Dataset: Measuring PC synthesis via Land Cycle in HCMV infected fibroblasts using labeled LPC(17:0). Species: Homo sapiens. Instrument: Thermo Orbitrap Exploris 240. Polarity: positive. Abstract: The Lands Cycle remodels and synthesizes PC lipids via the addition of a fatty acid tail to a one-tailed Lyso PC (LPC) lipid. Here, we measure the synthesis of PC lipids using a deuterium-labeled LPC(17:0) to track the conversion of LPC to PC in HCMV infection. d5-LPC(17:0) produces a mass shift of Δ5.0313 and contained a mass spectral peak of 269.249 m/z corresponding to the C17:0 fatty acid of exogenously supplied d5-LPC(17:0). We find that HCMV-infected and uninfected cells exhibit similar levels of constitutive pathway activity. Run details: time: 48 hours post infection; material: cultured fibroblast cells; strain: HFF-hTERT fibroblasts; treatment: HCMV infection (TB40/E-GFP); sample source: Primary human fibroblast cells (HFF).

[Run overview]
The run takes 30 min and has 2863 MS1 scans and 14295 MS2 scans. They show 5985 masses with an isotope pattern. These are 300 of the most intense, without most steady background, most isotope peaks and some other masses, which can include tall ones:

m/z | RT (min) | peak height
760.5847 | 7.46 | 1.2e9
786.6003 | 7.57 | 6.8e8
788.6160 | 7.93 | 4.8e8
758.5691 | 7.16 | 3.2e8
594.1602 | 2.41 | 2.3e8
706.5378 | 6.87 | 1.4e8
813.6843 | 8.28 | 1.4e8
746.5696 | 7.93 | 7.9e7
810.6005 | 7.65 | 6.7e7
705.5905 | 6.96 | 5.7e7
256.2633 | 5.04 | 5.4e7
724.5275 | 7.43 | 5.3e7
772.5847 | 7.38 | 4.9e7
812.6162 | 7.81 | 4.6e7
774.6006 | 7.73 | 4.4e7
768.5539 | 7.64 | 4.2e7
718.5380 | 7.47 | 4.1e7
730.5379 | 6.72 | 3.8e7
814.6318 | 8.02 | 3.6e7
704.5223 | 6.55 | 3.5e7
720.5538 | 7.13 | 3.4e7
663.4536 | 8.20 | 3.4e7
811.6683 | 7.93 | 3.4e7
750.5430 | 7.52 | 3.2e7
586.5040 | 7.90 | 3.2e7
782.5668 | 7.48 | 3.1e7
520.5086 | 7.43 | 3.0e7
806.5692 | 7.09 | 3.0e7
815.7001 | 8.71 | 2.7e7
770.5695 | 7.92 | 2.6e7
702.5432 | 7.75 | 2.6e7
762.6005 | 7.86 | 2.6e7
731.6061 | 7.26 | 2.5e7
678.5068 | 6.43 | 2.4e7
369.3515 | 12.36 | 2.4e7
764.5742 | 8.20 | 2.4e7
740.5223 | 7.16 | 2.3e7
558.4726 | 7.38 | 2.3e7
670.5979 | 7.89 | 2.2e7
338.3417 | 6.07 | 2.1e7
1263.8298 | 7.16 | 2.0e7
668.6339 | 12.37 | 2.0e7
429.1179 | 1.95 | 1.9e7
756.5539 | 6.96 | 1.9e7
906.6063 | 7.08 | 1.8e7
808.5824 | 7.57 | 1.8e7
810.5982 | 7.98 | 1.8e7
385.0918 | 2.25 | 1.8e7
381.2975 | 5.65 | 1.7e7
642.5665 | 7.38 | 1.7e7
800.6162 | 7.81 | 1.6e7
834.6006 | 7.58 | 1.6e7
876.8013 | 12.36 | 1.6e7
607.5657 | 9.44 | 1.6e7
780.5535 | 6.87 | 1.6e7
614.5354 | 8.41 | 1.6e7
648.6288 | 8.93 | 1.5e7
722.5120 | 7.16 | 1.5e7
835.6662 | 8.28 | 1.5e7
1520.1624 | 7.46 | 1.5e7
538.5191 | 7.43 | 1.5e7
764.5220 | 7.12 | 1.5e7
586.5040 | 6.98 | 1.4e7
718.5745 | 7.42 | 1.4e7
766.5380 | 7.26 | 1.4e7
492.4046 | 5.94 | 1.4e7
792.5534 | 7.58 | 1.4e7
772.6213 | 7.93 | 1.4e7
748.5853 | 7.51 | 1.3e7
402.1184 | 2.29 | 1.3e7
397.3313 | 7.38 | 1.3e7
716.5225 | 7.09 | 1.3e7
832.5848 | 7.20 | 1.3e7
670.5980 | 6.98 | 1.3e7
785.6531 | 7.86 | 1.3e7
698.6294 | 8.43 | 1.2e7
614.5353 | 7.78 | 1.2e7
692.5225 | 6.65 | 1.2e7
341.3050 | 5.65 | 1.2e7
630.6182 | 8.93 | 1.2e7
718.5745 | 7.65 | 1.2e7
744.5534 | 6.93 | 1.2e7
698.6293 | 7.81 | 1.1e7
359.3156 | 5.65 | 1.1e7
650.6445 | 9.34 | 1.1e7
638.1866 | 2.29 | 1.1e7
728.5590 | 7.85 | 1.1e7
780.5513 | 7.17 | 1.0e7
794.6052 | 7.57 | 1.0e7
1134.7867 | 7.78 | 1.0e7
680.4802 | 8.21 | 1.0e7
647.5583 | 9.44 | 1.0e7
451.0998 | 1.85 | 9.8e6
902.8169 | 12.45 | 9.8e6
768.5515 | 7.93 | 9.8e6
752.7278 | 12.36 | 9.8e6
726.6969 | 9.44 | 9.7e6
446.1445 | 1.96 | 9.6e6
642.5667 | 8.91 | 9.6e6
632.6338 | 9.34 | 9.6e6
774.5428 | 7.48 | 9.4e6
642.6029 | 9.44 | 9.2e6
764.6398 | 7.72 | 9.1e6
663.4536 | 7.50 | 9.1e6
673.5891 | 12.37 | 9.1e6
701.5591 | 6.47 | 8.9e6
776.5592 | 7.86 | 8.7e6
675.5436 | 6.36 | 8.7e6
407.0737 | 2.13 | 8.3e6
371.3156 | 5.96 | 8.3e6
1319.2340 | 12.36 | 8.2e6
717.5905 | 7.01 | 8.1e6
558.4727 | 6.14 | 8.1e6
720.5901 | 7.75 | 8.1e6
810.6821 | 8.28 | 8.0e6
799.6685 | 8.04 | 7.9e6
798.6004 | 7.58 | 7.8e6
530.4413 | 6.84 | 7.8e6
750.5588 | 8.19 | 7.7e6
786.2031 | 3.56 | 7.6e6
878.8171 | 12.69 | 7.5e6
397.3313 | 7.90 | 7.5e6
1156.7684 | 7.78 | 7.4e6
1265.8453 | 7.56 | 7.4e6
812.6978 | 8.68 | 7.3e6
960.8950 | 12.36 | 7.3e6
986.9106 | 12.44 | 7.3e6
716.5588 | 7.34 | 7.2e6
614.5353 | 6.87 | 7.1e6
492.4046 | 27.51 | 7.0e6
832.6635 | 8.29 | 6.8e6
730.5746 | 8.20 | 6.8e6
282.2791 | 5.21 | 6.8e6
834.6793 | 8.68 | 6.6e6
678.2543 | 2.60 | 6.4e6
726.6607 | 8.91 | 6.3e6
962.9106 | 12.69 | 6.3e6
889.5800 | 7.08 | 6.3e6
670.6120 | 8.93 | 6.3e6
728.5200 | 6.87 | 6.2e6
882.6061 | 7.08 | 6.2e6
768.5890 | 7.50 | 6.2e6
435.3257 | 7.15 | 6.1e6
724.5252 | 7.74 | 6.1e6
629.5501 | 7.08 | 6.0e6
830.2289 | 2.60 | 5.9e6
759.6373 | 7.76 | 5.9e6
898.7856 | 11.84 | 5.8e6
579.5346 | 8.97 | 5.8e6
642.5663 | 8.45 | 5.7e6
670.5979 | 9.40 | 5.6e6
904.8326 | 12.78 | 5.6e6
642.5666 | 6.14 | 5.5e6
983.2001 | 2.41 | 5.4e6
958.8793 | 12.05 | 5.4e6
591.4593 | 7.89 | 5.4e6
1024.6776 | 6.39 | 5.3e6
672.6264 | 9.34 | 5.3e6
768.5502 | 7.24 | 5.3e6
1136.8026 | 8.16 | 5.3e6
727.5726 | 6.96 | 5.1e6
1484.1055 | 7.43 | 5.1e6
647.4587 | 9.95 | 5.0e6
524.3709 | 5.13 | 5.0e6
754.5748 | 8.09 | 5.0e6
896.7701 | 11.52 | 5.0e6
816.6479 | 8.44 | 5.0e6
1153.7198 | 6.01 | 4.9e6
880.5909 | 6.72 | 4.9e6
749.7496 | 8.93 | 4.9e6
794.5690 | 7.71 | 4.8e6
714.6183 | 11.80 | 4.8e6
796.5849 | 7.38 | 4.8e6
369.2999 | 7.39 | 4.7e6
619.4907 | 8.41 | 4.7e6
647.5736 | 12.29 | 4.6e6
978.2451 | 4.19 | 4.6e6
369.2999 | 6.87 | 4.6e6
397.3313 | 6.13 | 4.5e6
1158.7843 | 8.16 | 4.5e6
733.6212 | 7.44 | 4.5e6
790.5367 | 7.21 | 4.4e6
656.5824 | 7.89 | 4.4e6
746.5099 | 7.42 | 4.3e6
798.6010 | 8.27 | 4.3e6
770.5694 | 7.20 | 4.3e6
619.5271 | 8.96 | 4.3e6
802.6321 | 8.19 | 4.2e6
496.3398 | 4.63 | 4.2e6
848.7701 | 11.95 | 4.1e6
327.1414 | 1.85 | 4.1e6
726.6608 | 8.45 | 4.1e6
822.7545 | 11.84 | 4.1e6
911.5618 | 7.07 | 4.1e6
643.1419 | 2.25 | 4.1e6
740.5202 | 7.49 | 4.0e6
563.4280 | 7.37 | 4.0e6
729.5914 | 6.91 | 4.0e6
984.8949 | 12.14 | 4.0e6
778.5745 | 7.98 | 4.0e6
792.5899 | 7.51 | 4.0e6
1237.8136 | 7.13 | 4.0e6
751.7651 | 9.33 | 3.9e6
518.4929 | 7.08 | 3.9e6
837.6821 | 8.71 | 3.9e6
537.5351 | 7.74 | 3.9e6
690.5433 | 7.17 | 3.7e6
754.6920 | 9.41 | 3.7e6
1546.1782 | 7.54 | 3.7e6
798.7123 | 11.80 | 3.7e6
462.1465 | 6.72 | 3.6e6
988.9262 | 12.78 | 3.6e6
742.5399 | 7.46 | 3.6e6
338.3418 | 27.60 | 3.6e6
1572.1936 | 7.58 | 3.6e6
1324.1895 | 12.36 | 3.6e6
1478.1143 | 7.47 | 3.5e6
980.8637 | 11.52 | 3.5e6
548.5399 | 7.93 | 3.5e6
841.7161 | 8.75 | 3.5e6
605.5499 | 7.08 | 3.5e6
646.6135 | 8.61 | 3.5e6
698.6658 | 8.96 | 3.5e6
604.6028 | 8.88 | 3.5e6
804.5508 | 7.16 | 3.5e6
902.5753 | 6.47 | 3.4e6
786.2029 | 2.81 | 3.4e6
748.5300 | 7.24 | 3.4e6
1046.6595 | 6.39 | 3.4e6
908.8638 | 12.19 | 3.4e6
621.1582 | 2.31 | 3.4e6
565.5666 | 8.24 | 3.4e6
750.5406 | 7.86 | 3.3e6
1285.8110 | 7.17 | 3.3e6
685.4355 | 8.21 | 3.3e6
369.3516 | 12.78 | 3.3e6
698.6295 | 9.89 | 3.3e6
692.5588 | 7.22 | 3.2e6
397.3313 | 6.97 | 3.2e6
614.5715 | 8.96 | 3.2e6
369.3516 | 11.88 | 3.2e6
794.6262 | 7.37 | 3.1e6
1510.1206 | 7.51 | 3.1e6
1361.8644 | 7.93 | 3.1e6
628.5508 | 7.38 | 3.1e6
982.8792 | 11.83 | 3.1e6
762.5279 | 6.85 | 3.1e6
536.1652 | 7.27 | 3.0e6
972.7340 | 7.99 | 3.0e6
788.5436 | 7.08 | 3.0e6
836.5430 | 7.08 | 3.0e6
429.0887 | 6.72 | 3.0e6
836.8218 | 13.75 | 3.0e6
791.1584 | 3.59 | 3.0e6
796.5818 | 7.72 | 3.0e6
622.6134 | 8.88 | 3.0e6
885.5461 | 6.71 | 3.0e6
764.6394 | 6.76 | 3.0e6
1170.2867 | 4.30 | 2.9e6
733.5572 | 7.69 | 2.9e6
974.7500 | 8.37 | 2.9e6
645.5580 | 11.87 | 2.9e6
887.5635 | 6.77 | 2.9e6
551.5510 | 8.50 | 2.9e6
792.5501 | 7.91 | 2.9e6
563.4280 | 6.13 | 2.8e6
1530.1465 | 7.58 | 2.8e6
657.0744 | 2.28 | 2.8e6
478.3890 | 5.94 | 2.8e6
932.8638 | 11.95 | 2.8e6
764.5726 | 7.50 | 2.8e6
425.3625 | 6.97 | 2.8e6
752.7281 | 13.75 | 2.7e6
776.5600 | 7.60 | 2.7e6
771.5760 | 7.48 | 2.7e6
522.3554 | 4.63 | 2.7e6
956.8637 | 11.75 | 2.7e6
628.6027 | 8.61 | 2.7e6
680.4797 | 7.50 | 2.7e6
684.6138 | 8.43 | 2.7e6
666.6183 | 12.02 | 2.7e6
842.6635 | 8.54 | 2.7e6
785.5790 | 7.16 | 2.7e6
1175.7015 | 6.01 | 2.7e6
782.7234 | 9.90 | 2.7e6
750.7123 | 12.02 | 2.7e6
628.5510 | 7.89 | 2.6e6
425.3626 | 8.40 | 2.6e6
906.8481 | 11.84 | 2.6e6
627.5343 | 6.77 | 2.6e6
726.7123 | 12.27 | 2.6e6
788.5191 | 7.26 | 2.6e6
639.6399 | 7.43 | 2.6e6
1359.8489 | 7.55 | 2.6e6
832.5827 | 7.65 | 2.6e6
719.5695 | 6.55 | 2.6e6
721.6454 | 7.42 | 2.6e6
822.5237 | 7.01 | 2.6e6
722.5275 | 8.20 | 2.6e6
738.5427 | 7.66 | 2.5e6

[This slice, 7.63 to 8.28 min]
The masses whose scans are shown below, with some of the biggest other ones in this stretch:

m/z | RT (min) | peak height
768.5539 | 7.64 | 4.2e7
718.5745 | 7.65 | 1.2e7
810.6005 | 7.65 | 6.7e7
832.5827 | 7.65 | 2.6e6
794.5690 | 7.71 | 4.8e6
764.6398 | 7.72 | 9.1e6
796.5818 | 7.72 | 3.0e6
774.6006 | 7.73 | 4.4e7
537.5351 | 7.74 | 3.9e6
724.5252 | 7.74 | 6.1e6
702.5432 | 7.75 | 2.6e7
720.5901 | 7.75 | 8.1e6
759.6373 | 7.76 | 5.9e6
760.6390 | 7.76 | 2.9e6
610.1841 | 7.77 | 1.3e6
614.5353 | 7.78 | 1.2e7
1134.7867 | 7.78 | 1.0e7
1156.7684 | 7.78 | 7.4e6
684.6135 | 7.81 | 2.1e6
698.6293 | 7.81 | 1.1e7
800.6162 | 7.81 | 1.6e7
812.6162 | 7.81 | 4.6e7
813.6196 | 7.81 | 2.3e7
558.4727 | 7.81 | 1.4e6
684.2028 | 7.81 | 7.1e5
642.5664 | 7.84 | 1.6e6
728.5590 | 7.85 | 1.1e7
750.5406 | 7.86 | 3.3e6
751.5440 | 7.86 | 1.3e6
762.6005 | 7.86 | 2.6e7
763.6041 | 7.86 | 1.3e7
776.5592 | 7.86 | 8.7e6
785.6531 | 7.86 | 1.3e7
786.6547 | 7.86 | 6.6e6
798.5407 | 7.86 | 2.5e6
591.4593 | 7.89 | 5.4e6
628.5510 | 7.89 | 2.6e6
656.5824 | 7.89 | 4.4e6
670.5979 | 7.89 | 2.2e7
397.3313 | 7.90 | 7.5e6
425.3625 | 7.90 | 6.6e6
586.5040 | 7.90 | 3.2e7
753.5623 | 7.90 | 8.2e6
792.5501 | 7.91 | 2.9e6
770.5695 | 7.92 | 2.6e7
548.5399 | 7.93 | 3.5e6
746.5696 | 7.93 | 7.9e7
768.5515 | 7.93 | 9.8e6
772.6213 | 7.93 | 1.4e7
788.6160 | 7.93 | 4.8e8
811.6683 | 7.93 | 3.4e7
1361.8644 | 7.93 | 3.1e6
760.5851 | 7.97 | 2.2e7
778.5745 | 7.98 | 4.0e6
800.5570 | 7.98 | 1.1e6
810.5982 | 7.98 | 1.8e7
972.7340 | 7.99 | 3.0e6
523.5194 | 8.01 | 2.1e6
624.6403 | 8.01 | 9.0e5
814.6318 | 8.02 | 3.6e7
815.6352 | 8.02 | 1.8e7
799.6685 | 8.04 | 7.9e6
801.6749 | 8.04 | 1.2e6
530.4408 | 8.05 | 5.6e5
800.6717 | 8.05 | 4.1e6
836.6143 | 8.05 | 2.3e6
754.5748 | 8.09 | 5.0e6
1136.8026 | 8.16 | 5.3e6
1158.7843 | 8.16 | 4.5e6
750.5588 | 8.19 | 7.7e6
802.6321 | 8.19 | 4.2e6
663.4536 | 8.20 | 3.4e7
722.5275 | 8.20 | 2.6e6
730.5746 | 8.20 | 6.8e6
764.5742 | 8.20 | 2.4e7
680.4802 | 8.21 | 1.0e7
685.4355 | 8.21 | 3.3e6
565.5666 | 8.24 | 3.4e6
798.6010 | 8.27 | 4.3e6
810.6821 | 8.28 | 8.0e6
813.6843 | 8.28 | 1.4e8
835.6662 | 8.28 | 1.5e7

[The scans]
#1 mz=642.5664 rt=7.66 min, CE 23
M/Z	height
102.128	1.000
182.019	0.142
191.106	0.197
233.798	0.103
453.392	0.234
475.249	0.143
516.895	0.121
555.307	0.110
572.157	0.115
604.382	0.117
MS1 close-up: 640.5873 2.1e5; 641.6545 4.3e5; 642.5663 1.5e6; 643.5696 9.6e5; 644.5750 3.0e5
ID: Ion formula C38H76NO6+; adduct and structure open. (p = 0.97). Likely class: Glycerolipids. A better scan would help confirm this.
Peaks: m/z 191.106 C12H15O2+

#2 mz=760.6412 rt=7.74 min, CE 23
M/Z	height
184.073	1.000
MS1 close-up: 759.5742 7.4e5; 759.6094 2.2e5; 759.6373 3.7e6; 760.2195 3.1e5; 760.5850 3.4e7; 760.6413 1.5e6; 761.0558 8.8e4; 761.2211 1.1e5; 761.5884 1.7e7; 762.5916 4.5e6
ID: Lipid SM 38:1;O2 (C43H87N2O6P, [M+H]+); chains and positions are not fixed. What was isolated is the M+1 isotope of that ion. (p = 0.93) The spectrum may be mixed.

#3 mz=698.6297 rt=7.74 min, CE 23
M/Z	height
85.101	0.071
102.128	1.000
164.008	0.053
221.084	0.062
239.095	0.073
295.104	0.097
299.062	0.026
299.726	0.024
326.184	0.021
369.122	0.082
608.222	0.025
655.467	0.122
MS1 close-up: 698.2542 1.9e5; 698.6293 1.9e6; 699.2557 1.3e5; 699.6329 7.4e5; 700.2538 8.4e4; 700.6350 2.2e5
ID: Best ion formula, uncertain: C42H84NO6+. A better scan would help confirm this. (p = 0.72).
Peaks: m/z 102.128 C6H16N+ | m/z 85.101 C6H13+

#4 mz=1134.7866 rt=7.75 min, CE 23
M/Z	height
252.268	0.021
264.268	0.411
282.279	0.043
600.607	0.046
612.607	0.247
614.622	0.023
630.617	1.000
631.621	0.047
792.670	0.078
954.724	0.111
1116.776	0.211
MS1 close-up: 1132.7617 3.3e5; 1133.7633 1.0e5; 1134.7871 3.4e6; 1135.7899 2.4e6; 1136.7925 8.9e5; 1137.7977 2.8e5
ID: C60H112NO18+; most likely C60H111NO18 as [M+H]+. No structure assigned. (p = 0.95).
Peaks: m/z 1116.776 C60H110NO17+ (H2O lost) | m/z 954.724 C54H100NO12+ (C6H12O6 lost) | m/z 792.670 C48H90NO7+ | m/z 630.617 C42H80NO2+ | m/z 282.279 C18H36NO+ | m/z 264.268 C18H34N+

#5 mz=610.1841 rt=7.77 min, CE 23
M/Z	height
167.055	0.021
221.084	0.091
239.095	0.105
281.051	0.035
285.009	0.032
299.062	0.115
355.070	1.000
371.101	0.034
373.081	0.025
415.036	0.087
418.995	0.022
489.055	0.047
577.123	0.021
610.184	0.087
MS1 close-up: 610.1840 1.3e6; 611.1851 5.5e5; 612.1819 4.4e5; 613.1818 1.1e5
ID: Reads as siloxane background ion. (p = 0.95)

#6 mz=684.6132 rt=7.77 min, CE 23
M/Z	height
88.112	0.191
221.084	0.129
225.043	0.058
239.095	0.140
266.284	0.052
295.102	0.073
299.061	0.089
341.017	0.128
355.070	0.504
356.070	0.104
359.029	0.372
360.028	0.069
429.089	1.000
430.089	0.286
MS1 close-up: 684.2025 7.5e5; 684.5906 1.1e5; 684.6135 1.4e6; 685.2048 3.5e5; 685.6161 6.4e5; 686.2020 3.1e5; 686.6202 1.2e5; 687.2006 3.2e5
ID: Reads as siloxane background ion. (p = 0.95)

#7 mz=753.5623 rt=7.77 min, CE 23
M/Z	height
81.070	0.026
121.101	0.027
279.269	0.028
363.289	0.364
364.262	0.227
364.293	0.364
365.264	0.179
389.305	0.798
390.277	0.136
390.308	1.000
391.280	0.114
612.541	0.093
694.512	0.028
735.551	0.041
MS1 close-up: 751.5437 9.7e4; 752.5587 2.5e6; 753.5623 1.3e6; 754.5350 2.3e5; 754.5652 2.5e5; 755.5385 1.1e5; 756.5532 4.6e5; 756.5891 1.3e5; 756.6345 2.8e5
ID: Ion formula C43H79NO7P+; adduct and structure open. What was isolated is the M+1 isotope of that ion.

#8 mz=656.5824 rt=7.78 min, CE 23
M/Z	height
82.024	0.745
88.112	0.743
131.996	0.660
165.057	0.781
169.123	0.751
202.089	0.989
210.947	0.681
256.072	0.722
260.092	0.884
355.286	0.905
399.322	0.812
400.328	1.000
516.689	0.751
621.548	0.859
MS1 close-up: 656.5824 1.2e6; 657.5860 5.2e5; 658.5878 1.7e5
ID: Best ion formula, uncertain: C39H78NO6+. A better scan would help confirm this.

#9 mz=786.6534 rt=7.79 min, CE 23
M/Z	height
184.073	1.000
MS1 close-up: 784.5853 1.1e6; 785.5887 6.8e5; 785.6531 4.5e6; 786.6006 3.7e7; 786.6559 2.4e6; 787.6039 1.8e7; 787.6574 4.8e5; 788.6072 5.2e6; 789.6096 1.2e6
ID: Likely the lipid SM 40:2;O2 (C45H89N2O6P, [M+H]+). What was isolated is the M+1 isotope of that ion. (p = 0.90) The spectrum may be mixed.

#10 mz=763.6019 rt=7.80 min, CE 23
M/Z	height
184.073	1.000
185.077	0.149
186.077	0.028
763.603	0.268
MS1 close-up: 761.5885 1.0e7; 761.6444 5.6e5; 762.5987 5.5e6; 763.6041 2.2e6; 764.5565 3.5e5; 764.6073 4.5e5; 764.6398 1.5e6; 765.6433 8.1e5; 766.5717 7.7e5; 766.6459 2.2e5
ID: Likely the lipid PC 34:0 (C42H84NO8P, [M+H]+). What was isolated is the M+1 isotope of that ion. (p = 0.87)

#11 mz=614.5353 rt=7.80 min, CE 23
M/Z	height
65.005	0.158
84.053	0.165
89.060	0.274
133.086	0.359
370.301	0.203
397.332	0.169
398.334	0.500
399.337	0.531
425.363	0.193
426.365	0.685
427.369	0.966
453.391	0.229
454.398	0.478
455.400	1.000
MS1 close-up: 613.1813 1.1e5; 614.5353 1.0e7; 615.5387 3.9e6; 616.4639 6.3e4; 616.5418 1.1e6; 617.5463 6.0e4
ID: Ion formula C36H72NO6+; adduct and structure open. A better scan would help confirm this.

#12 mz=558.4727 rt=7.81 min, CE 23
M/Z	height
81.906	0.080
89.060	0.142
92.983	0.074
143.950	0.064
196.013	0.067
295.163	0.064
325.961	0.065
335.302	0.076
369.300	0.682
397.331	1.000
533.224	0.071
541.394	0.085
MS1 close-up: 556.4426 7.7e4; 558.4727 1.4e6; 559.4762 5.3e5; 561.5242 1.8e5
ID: C32H64NO6+; most likely C32H60O6 as [M+NH4]+. No structure assigned. (p = 0.93). Likely class: Glycerolipids. A better scan would help confirm this.
Peaks: m/z 397.331 C24H45O4+ (C8H19NO2 lost) | m/z 369.300 C22H41O4+ (C10H23NO2 lost)

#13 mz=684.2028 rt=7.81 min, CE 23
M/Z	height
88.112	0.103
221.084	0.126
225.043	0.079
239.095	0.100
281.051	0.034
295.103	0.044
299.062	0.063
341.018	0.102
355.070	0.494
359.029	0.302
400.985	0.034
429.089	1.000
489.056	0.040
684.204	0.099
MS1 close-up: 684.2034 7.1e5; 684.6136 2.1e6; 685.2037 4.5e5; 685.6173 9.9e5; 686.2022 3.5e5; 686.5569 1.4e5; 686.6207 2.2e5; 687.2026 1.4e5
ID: Reads as siloxane background ion. (p = 0.95) The spectrum may be mixed.

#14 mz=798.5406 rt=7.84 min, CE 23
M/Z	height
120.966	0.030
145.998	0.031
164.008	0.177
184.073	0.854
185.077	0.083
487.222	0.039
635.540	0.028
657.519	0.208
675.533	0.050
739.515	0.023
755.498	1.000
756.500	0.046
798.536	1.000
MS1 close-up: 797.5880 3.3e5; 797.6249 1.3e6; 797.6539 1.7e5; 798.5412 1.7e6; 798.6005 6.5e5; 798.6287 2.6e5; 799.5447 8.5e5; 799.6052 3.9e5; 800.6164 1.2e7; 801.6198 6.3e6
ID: Ion formula C45H78NNaO7P+; adduct and structure open. (p = 0.92).
Peaks: m/z 798.536 C45H78NNaO7P+ (precursor) | m/z 755.498 C43H73NaO7P+ (C2H5N lost) | m/z 164.008 C2H8NNaO4P+

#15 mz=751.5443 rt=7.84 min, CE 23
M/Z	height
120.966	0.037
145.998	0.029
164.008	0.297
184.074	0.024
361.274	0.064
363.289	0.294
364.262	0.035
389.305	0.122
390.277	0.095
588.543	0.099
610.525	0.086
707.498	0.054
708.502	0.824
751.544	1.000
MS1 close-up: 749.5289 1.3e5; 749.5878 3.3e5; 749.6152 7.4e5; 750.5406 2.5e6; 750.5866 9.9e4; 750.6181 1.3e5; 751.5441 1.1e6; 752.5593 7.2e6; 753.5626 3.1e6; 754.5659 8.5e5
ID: Best ion formula, uncertain: C41H78NNaO7P+. What was isolated is the M+1 isotope of that ion.

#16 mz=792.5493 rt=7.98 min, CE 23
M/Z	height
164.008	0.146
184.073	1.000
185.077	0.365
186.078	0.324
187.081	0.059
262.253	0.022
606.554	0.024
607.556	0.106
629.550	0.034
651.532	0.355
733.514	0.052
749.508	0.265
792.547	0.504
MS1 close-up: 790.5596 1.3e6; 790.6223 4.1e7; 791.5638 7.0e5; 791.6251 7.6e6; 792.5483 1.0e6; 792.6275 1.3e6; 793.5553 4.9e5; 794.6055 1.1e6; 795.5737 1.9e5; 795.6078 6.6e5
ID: Ion formula C43H80NNaO8P+; adduct and structure open. Another ion of the same compound would help confirm this. (p = 0.97).
Peaks: m/z 792.547 C43H80NNaO8P+ (precursor) | m/z 749.508 C41H75NaO8P+ (C2H5N lost) | m/z 651.532 C41H72NaO4+ (C2H8NO4P lost) | m/z 164.008 C2H8NNaO4P+

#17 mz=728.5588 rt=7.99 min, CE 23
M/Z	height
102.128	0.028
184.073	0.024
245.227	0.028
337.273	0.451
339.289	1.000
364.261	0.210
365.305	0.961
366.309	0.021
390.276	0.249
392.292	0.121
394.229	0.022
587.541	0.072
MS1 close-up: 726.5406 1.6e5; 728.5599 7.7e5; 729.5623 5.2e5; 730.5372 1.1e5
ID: C41H79NO7P+; most likely C41H78NO7P as [M+H]+. No structure assigned. (p = 0.94).
Peaks: m/z 392.292 C20H43NO4P+ | m/z 390.276 C20H41NO4P+ | m/z 365.305 C23H41O3+ | m/z 364.261 C18H39NO4P+ | m/z 339.289 C21H39O3+ | m/z 337.273 C21H37O3+

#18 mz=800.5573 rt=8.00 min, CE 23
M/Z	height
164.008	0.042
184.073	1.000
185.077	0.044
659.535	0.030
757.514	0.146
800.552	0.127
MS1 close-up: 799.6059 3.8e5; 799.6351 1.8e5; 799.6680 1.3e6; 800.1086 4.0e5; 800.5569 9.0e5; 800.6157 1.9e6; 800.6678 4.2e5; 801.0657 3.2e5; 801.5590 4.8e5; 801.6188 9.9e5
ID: Ion formula C45H80NNaO7P+; adduct and structure open. Another ion of the same compound would help confirm this. (p = 0.94).
Peaks: m/z 800.552 C45H80NNaO7P+ (precursor) | m/z 757.514 C43H75NaO7P+ (C2H5N lost) | m/z 164.008 C2H8NNaO4P+

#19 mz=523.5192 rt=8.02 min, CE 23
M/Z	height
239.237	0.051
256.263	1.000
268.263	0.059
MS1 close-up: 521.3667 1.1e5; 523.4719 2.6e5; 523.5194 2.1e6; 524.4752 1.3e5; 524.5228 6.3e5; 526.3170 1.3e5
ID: Ion formula C33H67N2O2+; adduct and structure open. (p = 0.98). Likely class: Fatty Acyls.
Peaks: m/z 268.263 C17H34NO+ | m/z 256.263 C16H34NO+ | m/z 239.237 C16H31O+

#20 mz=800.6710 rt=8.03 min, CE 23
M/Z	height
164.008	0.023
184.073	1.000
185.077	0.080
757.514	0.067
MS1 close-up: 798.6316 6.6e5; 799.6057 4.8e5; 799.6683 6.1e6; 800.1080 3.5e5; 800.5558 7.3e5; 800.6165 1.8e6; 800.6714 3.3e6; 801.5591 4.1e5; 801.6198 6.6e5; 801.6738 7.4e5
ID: Lipid SM 41:2;O2 (C46H91N2O6P, [M+H]+); chains and positions are not fixed. What was isolated is the M+1 isotope of that ion. (p = 0.90)

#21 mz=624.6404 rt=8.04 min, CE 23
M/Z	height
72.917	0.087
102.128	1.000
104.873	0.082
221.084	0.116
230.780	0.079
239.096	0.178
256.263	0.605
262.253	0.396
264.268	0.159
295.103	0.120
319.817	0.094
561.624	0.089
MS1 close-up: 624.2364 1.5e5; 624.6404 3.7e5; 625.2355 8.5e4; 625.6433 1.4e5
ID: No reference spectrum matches. Candidate ion formulas, none certain: C39H82N3O2+ 0.48.

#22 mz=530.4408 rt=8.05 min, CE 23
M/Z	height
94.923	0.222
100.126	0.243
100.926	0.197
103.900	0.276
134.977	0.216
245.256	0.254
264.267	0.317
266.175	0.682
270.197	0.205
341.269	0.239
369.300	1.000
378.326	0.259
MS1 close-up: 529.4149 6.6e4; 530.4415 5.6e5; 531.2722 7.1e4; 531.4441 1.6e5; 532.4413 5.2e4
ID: Ion formula C30H60NO6+; adduct and structure open. A better scan would help confirm this. (p = 0.91).
Peaks: m/z 369.300 C22H41O4+ (C8H19NO2 lost) | m/z 341.269 C20H37O4+ (C10H23NO2 lost) | m/z 270.197 C19H26O+• | m/z 266.175 C15H24NO3+

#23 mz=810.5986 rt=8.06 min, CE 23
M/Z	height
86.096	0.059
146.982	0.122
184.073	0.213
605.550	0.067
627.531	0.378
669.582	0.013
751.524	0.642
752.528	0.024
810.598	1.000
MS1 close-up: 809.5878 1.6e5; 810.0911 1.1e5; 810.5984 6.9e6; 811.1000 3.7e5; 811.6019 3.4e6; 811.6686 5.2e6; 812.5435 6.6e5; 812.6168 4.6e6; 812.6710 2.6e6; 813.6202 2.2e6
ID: Ion formula C44H86NNaO8P+; adduct and structure open. A better scan would help confirm this. (p = 0.93).
Peaks: m/z 810.598 C44H86NNaO8P+ (precursor) | m/z 751.524 C41H77NaO8P+ (C3H9N lost) | m/z 627.531 C39H72NaO4+ (C5H14NO4P lost) | m/z 605.550 C39H73O4+ | m/z 146.982 C2H5NaO4P+ | m/z 86.096 C5H12N+

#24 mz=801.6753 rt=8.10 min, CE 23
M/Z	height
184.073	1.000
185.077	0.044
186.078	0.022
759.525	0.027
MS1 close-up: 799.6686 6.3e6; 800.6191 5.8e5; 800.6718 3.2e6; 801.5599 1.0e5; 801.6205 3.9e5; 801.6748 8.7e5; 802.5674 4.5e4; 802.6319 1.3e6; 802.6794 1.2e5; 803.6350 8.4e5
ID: Likely the lipid SM 41:2;O2 (C46H91N2O6P, [M+H]+). What was isolated is the M+2 isotope of that ion. (p = 0.86)

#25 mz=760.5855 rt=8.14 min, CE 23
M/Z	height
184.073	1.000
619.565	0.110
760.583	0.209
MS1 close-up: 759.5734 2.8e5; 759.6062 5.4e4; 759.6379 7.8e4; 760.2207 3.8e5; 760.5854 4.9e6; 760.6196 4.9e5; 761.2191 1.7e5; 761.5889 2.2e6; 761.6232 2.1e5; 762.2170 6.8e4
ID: Ion formula C42H83NO8P+; adduct and structure open. (p = 0.99).
Peaks: m/z 760.583 C42H83NO8P+ (precursor) | m/z 619.565 C40H75O4+ (C2H8NO4P lost) | m/z 184.073 C5H15NO4P+

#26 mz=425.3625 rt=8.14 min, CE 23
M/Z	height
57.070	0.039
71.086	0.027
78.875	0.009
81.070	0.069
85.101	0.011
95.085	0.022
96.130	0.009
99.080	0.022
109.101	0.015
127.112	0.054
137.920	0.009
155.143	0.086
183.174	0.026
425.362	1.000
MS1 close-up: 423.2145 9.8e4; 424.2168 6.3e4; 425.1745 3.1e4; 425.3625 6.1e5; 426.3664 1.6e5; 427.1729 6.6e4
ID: Ion formula C26H49O4+; adduct and structure open. Possibly formed in the source. (p = 1.00).
Peaks: m/z 425.362 C26H49O4+ (precursor) | m/z 183.174 C12H23O+ | m/z 155.143 C10H19O+ | m/z 127.112 C8H15O+ | m/z 109.101 C8H13+ | m/z 99.080 C6H11O+ | m/z 95.085 C7H11+ | m/z 85.101 C6H13+ | m/z 81.070 C6H9+ | m/z 71.086 C5H11+ | m/z 57.070 C4H9+

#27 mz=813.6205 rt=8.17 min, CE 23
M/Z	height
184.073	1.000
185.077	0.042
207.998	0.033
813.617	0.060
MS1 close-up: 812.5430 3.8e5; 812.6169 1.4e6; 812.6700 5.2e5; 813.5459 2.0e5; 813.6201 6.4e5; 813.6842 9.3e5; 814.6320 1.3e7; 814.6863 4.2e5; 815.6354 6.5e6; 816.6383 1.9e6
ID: Likely the lipid PC 38:3 (C46H86NO8P, [M+H]+). What was isolated is the M+1 isotope of that ion. (p = 0.88) The spectrum may be mixed.

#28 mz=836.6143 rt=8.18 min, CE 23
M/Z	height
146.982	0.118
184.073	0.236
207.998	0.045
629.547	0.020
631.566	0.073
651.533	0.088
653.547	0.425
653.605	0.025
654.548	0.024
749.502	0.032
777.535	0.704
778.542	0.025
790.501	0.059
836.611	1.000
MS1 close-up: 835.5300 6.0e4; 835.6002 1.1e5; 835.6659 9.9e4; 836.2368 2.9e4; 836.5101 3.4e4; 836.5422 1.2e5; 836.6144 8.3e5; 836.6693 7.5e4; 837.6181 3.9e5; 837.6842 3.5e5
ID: Best ion formula, uncertain: C48H87NO8P+.

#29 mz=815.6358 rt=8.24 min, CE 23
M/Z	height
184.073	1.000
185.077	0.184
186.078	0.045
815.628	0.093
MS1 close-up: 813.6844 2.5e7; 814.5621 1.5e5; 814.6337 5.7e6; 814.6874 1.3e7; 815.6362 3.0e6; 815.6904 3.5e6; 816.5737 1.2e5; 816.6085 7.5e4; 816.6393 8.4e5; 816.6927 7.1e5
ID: Lipid PC 38:2 (C46H88NO8P, [M+H]+); chains and positions are not fixed. What was isolated is the M+1 isotope of that ion. (p = 0.93) The spectrum may be mixed.

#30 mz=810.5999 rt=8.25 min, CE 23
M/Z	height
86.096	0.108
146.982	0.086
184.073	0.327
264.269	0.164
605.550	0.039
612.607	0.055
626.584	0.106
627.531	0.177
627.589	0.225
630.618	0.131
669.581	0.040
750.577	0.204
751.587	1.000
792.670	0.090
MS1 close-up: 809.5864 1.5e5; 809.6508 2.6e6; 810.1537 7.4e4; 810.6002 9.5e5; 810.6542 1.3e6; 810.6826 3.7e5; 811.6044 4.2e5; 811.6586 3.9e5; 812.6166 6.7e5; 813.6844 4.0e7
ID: Likely the lipid PC 38:4 (C46H84NO8P, [M+H]+). (p = 0.85) The spectrum may be mixed.
Peaks: m/z 751.587 C44H82NO6P+• | m/z 750.577 C44H81NO6P+ (C2H4O2 lost) | m/z 630.618 C42H80NO2+ (C4H5O6P lost) | m/z 612.607 C42H78NO+ (C4H7O7P lost) | m/z 264.269 C18H34N+ | m/z 184.073 C5H15NO4P+ | m/z 86.096 C5H12N+

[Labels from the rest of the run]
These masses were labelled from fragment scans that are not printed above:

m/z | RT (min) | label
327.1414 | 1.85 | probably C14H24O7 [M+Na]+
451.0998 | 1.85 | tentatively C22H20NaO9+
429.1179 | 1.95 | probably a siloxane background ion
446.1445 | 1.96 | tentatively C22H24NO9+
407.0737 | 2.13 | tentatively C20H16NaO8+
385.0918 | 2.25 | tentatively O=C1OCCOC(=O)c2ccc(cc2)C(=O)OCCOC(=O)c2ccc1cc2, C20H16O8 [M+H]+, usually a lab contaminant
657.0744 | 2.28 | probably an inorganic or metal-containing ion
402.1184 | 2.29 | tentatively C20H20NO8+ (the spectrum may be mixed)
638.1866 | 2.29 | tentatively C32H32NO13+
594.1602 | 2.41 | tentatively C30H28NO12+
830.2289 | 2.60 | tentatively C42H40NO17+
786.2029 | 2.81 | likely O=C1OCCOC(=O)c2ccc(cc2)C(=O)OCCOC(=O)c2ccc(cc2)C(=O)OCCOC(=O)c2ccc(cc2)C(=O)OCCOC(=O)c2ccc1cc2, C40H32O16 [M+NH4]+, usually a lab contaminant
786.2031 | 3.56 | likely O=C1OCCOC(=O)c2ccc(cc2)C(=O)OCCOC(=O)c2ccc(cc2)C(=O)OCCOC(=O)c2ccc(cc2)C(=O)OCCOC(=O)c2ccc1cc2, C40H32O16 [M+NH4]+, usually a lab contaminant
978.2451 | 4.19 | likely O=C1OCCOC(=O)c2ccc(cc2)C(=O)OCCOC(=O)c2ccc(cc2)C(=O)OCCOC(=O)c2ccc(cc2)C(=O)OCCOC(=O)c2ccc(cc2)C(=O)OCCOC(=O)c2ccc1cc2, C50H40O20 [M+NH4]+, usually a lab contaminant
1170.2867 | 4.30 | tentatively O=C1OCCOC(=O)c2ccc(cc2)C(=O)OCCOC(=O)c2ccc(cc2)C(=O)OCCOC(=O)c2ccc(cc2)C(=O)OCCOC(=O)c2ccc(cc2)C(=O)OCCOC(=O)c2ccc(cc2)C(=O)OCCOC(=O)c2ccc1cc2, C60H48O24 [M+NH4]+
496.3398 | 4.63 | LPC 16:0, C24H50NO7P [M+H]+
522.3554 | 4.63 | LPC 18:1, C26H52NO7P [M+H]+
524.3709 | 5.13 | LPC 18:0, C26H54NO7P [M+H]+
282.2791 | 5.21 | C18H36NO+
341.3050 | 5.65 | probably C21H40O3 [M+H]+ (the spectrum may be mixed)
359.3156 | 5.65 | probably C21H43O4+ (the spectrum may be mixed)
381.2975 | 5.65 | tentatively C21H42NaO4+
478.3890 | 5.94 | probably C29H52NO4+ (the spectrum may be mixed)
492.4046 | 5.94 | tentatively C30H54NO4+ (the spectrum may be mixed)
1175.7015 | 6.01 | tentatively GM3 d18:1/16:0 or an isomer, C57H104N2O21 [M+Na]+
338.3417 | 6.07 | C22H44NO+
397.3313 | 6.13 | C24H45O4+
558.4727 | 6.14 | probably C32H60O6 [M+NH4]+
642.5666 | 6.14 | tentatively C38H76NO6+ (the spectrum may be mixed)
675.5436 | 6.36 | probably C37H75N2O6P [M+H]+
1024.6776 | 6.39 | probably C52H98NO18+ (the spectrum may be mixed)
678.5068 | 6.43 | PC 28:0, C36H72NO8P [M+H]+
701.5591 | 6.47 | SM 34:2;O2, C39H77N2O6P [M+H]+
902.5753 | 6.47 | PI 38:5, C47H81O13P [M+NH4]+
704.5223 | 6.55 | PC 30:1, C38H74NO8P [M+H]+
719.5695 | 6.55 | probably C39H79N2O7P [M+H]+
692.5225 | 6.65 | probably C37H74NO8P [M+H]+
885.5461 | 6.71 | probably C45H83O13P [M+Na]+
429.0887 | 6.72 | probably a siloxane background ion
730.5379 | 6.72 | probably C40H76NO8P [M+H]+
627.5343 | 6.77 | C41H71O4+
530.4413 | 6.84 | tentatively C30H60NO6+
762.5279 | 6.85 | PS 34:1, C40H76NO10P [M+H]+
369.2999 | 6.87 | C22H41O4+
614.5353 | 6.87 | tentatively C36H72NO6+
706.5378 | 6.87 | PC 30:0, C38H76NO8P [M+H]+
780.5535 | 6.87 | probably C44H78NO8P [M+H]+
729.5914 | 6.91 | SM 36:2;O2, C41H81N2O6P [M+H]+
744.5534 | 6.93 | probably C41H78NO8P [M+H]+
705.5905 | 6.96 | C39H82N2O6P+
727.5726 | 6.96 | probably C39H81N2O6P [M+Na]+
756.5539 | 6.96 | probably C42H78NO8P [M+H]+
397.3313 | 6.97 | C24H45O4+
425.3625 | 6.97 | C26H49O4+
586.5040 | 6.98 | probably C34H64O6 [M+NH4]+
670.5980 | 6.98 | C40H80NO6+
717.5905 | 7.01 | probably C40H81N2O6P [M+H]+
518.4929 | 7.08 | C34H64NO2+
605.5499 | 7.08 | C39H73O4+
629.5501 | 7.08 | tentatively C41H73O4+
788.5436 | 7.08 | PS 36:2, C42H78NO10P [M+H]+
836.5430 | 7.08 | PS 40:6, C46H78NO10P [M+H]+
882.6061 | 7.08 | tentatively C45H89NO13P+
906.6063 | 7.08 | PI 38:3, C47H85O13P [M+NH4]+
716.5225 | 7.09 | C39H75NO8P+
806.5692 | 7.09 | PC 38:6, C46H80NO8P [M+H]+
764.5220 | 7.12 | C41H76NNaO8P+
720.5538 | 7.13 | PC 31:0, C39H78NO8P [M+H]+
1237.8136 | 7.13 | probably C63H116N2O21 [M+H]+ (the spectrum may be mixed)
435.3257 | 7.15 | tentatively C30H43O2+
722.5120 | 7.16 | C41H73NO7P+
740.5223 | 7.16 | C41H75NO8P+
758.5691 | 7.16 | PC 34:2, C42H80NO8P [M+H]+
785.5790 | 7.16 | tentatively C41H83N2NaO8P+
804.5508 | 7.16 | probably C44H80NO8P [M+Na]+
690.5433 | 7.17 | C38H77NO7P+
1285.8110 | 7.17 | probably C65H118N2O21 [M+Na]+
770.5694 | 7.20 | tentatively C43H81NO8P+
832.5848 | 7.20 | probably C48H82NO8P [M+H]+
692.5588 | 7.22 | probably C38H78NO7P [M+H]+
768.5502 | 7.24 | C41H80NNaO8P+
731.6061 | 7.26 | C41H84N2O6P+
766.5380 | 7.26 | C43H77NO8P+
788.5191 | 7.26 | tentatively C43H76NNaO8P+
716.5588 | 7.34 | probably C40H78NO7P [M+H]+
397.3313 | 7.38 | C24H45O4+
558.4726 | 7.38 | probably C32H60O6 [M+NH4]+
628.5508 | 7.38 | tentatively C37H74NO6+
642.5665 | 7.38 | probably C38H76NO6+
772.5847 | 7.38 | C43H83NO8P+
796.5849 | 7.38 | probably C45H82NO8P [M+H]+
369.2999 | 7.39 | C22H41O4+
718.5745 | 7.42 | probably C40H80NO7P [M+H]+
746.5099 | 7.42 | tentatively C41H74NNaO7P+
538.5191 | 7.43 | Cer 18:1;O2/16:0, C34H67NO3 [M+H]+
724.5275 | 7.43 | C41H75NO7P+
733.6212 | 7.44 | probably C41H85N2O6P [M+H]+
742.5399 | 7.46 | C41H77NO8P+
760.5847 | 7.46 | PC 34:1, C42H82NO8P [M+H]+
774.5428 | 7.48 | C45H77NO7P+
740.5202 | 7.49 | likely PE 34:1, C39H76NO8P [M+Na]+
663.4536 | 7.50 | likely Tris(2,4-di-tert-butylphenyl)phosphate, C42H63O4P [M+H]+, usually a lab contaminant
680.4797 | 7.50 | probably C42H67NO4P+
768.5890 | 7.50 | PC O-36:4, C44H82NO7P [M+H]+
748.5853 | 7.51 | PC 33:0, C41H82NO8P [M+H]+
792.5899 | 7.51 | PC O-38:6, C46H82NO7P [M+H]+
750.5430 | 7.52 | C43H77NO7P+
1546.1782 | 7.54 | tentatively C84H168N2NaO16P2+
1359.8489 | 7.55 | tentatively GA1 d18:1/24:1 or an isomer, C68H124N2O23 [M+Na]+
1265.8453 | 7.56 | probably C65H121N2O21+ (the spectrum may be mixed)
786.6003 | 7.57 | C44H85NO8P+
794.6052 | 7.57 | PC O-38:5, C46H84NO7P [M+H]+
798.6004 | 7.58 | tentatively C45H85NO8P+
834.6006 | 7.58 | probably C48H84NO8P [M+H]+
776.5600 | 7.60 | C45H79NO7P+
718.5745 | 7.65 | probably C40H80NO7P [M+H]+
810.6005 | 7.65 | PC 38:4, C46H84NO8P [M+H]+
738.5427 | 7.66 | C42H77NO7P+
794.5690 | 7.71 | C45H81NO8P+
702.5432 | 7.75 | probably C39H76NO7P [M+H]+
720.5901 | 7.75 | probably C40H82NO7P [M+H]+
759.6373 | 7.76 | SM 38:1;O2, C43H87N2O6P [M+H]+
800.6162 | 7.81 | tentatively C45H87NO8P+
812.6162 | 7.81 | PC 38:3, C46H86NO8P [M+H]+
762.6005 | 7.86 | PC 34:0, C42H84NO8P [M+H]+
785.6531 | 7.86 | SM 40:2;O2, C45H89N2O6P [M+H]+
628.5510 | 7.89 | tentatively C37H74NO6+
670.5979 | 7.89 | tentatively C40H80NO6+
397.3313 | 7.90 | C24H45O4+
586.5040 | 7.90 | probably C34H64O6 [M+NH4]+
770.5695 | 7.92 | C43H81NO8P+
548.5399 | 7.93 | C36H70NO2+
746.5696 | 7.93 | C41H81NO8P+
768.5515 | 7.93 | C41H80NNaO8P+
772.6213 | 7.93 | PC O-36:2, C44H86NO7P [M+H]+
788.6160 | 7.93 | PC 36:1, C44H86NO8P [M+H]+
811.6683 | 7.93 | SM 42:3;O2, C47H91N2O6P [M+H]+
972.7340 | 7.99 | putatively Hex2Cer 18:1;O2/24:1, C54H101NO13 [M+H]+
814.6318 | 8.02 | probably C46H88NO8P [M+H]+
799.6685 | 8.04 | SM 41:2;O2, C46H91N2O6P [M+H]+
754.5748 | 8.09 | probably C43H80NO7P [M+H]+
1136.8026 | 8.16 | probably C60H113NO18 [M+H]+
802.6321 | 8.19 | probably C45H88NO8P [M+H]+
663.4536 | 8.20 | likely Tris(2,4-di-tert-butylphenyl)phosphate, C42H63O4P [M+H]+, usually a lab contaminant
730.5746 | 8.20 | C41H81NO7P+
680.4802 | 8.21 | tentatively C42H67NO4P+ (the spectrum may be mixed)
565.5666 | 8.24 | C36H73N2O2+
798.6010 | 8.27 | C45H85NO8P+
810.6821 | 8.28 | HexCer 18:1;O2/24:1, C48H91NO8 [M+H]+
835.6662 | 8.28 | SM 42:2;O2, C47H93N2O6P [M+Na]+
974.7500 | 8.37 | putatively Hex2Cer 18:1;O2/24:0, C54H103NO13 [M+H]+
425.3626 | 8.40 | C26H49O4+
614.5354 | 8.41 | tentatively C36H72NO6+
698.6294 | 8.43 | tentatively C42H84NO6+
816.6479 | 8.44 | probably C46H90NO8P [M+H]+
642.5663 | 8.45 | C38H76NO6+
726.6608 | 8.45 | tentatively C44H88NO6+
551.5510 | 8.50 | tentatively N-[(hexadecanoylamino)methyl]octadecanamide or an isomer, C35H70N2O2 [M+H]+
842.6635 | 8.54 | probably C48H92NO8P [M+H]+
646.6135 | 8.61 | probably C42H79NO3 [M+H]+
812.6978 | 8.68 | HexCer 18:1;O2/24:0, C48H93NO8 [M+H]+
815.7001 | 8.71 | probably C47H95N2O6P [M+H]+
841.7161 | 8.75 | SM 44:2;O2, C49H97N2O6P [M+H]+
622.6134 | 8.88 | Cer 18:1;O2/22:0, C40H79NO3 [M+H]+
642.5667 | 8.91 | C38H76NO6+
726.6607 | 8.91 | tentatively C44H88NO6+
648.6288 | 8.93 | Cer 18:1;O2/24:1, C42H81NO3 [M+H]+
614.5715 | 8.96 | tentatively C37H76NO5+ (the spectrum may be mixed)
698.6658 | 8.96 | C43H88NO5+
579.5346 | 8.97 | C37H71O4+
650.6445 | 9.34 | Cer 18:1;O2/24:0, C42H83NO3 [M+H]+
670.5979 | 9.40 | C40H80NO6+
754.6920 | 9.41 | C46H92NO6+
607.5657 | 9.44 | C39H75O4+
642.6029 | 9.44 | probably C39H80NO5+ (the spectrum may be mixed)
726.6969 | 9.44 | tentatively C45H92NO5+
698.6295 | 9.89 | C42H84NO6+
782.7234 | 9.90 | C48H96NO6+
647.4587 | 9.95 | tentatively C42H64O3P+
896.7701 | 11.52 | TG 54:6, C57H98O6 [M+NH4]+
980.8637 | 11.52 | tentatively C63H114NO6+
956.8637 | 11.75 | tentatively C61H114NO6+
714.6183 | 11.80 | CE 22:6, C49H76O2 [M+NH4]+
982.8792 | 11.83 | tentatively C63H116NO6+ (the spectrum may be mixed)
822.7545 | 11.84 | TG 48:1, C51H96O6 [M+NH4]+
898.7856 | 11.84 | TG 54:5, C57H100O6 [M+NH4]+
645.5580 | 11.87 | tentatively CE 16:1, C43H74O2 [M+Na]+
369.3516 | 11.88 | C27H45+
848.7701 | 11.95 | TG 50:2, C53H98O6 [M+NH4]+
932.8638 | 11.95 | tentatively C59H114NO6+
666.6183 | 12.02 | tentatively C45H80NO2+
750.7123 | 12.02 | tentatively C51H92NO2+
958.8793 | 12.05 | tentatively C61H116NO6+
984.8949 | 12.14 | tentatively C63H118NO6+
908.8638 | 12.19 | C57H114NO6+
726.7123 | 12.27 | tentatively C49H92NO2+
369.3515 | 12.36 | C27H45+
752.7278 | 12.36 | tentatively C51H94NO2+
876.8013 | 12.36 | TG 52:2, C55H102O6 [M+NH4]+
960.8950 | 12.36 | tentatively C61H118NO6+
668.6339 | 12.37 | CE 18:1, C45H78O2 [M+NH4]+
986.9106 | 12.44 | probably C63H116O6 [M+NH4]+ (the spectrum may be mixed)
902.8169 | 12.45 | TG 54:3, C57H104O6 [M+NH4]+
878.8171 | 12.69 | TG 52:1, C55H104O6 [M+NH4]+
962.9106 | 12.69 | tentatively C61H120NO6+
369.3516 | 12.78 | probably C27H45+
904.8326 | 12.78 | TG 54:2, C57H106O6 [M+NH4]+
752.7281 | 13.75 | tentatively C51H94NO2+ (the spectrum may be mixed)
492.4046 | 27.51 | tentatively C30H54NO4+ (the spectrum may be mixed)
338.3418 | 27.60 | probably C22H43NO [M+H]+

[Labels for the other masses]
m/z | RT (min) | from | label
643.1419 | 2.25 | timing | probably [M+Na]+ of the molecule that gives 638.1866 (tentatively C32H28O13)
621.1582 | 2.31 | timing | probably [M+H]+ of the molecule that gives 638.1866 (tentatively C32H28O13)
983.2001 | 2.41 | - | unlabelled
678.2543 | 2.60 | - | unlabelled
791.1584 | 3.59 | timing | probably [M+Na]+ of the molecule that gives 786.2031 (C40H32O16), usually a lab contaminant
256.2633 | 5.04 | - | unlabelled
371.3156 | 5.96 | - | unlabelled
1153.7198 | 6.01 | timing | probably [M+H]+ of the molecule that gives 1175.7015 (tentatively GM3 d18:1/16:0 or an isomer)
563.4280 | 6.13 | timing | probably [M+Na]+ of the molecule that gives 558.4727 (C32H60O6)
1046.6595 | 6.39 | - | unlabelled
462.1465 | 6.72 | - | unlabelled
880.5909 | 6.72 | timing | probably [M+NH4]+ of the molecule that gives 885.5461 (C45H83O13P)
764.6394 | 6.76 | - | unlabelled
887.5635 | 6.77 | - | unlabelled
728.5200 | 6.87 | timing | probably [M+Na]+ of the molecule that gives 706.5378 (PC 30:0)
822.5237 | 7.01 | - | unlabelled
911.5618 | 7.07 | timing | probably [M+Na]+ of the molecule that gives 906.6063 (PI 38:3)
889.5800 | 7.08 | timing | probably [M+H]+ of the molecule that gives 906.6063 (PI 38:3)
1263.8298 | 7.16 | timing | probably [M+H]+ of the molecule that gives 1285.8110 (C65H118N2O21)
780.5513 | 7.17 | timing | probably [M+Na]+ of the molecule that gives 758.5691 (PC 34:2)
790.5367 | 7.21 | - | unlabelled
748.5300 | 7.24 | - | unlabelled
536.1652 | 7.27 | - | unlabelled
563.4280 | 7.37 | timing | probably [M+Na]+ of the molecule that gives 558.4726 (C32H60O6)
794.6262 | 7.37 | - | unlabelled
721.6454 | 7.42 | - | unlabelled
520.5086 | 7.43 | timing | probably [M+H-H2O]+ of the molecule that gives 538.5191 (Cer 18:1;O2/16:0)
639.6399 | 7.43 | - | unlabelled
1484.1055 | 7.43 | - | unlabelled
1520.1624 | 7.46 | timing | probably [2M+H]+ of the molecule that gives 760.5847 (PC 34:1)
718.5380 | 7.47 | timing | probably [M+H]+ of the molecule that gives 740.5202 (likely PE 34:1)
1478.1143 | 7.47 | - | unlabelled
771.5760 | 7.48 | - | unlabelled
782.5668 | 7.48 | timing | probably [M+Na]+ of the molecule that gives 760.5847 (PC 34:1)
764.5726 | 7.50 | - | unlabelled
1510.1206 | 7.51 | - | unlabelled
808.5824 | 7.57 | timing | probably [M+Na]+ of the molecule that gives 786.6003 (C44H84NO8P)
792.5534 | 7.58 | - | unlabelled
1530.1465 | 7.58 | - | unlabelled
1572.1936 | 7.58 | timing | probably [2M+H]+ of the molecule that gives 786.6003 (C44H84NO8P)
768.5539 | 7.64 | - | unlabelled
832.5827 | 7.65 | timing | probably [M+Na]+ of the molecule that gives 810.6005 (PC 38:4)
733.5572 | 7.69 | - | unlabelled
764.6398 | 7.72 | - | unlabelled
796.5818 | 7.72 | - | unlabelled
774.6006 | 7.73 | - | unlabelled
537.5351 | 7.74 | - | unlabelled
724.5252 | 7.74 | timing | probably [M+Na]+ of the molecule that gives 702.5432 (C39H76NO7P)
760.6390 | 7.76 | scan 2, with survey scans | probably an isotope peak of 759.6373
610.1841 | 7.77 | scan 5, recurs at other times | probably a siloxane background ion (perhaps background, or a peak's tail)
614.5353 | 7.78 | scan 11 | probably C36H72NO6+
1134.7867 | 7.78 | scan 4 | probably C60H111NO18 [M+H]+
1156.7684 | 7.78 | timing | probably [M+Na]+ of the molecule that gives 1134.7867 (C60H111NO18)
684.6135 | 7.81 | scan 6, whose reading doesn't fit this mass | unlabelled
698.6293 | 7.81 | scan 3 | tentatively C42H84NO6+
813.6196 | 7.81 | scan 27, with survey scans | probably an isotope peak of 812.6162
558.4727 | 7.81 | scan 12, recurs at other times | probably C32H60O6 [M+NH4]+ (perhaps background, or a peak's tail)
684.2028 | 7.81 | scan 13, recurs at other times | probably a siloxane background ion (perhaps background, or a peak's tail)
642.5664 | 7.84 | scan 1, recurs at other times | probably C38H76NO6+ (perhaps background, or a peak's tail)
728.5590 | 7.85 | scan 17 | probably C41H78NO7P [M+H]+
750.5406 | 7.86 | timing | probably [M+Na]+ of the molecule that gives 728.5590 (C41H78NO7P)
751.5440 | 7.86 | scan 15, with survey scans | probably an isotope peak of 750.5406
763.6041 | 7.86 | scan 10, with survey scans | probably an isotope peak of 762.6005
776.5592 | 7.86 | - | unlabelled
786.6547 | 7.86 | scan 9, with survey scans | probably an isotope peak of 785.6531
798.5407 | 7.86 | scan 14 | C45H78NNaO7P+
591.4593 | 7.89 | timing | probably [M+Na]+ of the molecule that gives 586.5040 (C34H64O6)
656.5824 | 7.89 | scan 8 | tentatively C39H78NO6+
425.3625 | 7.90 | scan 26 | C26H49O4+
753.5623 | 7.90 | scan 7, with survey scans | probably an isotope peak of 752.5590
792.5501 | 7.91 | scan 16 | probably C43H80NNaO8P+
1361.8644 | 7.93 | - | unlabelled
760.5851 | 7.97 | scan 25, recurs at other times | C42H83NO8P+ (perhaps background, or a peak's tail)
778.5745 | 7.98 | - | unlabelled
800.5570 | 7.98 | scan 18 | probably C45H80NNaO7P+
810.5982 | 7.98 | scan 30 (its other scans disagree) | likely PC 38:4, C46H84NO8P [M+H]+ (the spectrum may be mixed)
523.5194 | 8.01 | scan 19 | C33H67N2O2+
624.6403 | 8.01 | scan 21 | unlabelled
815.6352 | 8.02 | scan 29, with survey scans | probably an isotope peak of 814.6318
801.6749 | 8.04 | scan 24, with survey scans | probably an isotope peak of 799.6685
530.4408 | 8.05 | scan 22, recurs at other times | probably C30H60NO6+ (perhaps background, or a peak's tail)
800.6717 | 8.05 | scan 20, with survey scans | probably an isotope peak of 799.6685
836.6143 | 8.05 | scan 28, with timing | tentatively C48H87NO8P+, though it may just be [M+Na]+ of the molecule that gives 814.6318 (C46H88NO8P)
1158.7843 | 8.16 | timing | probably [M+Na]+ of the molecule that gives 1136.8026 (C60H113NO18)
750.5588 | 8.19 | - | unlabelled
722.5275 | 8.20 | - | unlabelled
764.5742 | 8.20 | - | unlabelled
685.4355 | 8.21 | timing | probably [M+Na]+ of the molecule that gives 663.4536 (likely Tris(2,4-di-tert-butylphenyl)phosphate), usually a lab contaminant
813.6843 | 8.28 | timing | probably [M+H]+ of the molecule that gives 835.6662 (SM 42:2;O2)
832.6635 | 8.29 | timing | probably [M+Na]+ of the molecule that gives 810.6821 (HexCer 18:1;O2/24:1)
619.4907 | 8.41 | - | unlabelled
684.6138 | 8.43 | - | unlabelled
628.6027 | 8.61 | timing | probably [M+H-H2O]+ of the molecule that gives 646.6135 (C42H79NO3)
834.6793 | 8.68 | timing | probably [M+Na]+ of the molecule that gives 812.6978 (HexCer 18:1;O2/24:0)
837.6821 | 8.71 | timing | probably [M+Na]+ of the molecule that gives 815.7001 (C47H95N2O6P)
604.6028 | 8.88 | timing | probably [M+H-H2O]+ of the molecule that gives 622.6134 (Cer 18:1;O2/22:0)
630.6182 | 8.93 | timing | probably [M+H-H2O]+ of the molecule that gives 648.6288 (Cer 18:1;O2/24:1)
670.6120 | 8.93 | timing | probably [M+Na]+ of the molecule that gives 648.6288 (Cer 18:1;O2/24:1)
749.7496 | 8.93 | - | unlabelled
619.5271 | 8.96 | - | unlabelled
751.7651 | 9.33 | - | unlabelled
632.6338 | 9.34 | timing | probably [M+H-H2O]+ of the molecule that gives 650.6445 (Cer 18:1;O2/24:0)
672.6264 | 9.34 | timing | probably [M+Na]+ of the molecule that gives 650.6445 (Cer 18:1;O2/24:0)
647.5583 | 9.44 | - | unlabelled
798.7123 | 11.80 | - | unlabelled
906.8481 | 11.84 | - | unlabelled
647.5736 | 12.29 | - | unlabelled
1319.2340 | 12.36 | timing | probably [2M+NH4]+ of the molecule that gives 668.6339 (CE 18:1)
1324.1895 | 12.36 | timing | probably [2M+Na]+ of the molecule that gives 668.6339 (CE 18:1)
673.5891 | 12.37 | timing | probably [M+Na]+ of the molecule that gives 668.6339 (CE 18:1)
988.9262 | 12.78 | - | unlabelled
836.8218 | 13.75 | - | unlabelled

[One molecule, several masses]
- At 2.29 min, 3 masses probably come from one molecule, C32H28O13: 638.1866 [M+NH4]+, 621.1582 [M+H]+ and 643.1419 [M+Na]+.
- At 3.56 min, 2 masses probably come from one molecule, likely O=C1OCCOC(=O)c2ccc(cc2)C(=O)OCCOC(=O)c2ccc(cc2)C(=O)OCCOC(=O)c2ccc(cc2)C(=O)OCCOC(=O)c2ccc1cc2 (C40H32O16), usually a lab contaminant: 786.2031 [M+NH4]+ and 791.1584 [M+Na]+.
- At 6.01 min, 2 masses probably come from one molecule, tentatively GM3 d18:1/16:0 or an isomer (C57H104N2O21): 1175.7015 [M+Na]+ and 1153.7198 [M+H]+.
- At 6.14 min, 2 masses probably come from one molecule, C32H60O6: 558.4727 [M+NH4]+ and 563.4280 [M+Na]+.
- At 6.71 min, 2 masses probably come from one molecule, C45H83O13P: 885.5461 [M+Na]+ and 880.5909 [M+NH4]+.
- At 6.87 min, 2 masses probably come from one molecule, PC 30:0 (C38H76NO8P): 706.5378 [M+H]+ and 728.5200 [M+Na]+.
- At 7.08 min, 3 masses probably come from one molecule, PI 38:3 (C47H85O13P): 906.6063 [M+NH4]+, 889.5800 [M+H]+ and 911.5618 [M+Na]+.
- At 7.16 min, 2 masses probably come from one molecule, PC 34:2 (C42H80NO8P): 758.5691 [M+H]+ and 780.5513 [M+Na]+.
- At 7.17 min, 2 masses probably come from one molecule, C65H118N2O21: 1285.8110 [M+Na]+ and 1263.8298 [M+H]+.
- At 7.38 min, 2 masses probably come from one molecule, C32H60O6: 558.4726 [M+NH4]+ and 563.4280 [M+Na]+.
- At 7.43 min, 2 masses probably come from one molecule, Cer 18:1;O2/16:0 (C34H67NO3): 538.5191 [M+H]+ and 520.5086 [M+H-H2O]+.
- At 7.46 min, 3 masses probably come from one molecule, PC 34:1 (C42H82NO8P): 760.5847 [M+H]+, 782.5668 [M+Na]+ and 1520.1624 [2M+H]+.
- At 7.49 min, 2 masses probably come from one molecule, likely PE 34:1 (C39H76NO8P): 740.5202 [M+Na]+ and 718.5380 [M+H]+.
- At 7.57 min, 3 masses probably come from one molecule, C44H84NO8P: 786.6003 [M+H]+, 808.5824 [M+Na]+ and 1572.1936 [2M+H]+.
- At 7.65 min, 2 masses probably come from one molecule, PC 38:4 (C46H84NO8P): 810.6005 [M+H]+ and 832.5827 [M+Na]+.
- At 7.75 min, 2 masses probably come from one molecule, C39H76NO7P: 702.5432 [M+H]+ and 724.5252 [M+Na]+.
- At 7.78 min, 2 masses probably come from one molecule, C60H111NO18: 1134.7867 [M+H]+ and 1156.7684 [M+Na]+.
- At 7.85 min, 2 masses probably come from one molecule, C41H78NO7P: 728.5590 [M+H]+ and 750.5406 [M+Na]+.
- At 7.90 min, 2 masses probably come from one molecule, C34H64O6: 586.5040 [M+NH4]+ and 591.4593 [M+Na]+.
- At 8.16 min, 2 masses probably come from one molecule, C60H113NO18: 1136.8026 [M+H]+ and 1158.7843 [M+Na]+.
- At 8.20 min, 2 masses probably come from one molecule, likely Tris(2,4-di-tert-butylphenyl)phosphate (C42H63O4P), usually a lab contaminant: 663.4536 [M+H]+ and 685.4355 [M+Na]+.
- At 8.28 min, 2 masses probably come from one molecule, SM 42:2;O2 (C47H93N2O6P): 835.6662 [M+Na]+ and 813.6843 [M+H]+.
- At 8.28 min, 2 masses probably come from one molecule, HexCer 18:1;O2/24:1 (C48H91NO8): 810.6821 [M+H]+ and 832.6635 [M+Na]+.
- At 8.61 min, 2 masses probably come from one molecule, C42H79NO3: 646.6135 [M+H]+ and 628.6027 [M+H-H2O]+.
- At 8.68 min, 2 masses probably come from one molecule, HexCer 18:1;O2/24:0 (C48H93NO8): 812.6978 [M+H]+ and 834.6793 [M+Na]+.
- At 8.71 min, 2 masses probably come from one molecule, C47H95N2O6P: 815.7001 [M+H]+ and 837.6821 [M+Na]+.
- At 8.88 min, 2 masses probably come from one molecule, Cer 18:1;O2/22:0 (C40H79NO3): 622.6134 [M+H]+ and 604.6028 [M+H-H2O]+.
- At 8.93 min, 3 masses probably come from one molecule, Cer 18:1;O2/24:1 (C42H81NO3): 648.6288 [M+H]+, 670.6120 [M+Na]+ and 630.6182 [M+H-H2O]+.
- At 9.34 min, 3 masses probably come from one molecule, Cer 18:1;O2/24:0 (C42H83NO3): 650.6445 [M+H]+, 672.6264 [M+Na]+ and 632.6338 [M+H-H2O]+.
- At 12.37 min, 4 masses probably come from one molecule, CE 18:1 (C45H78O2): 668.6339 [M+NH4]+, 673.5891 [M+Na]+, 1324.1895 [2M+Na]+ and 1319.2340 [2M+NH4]+.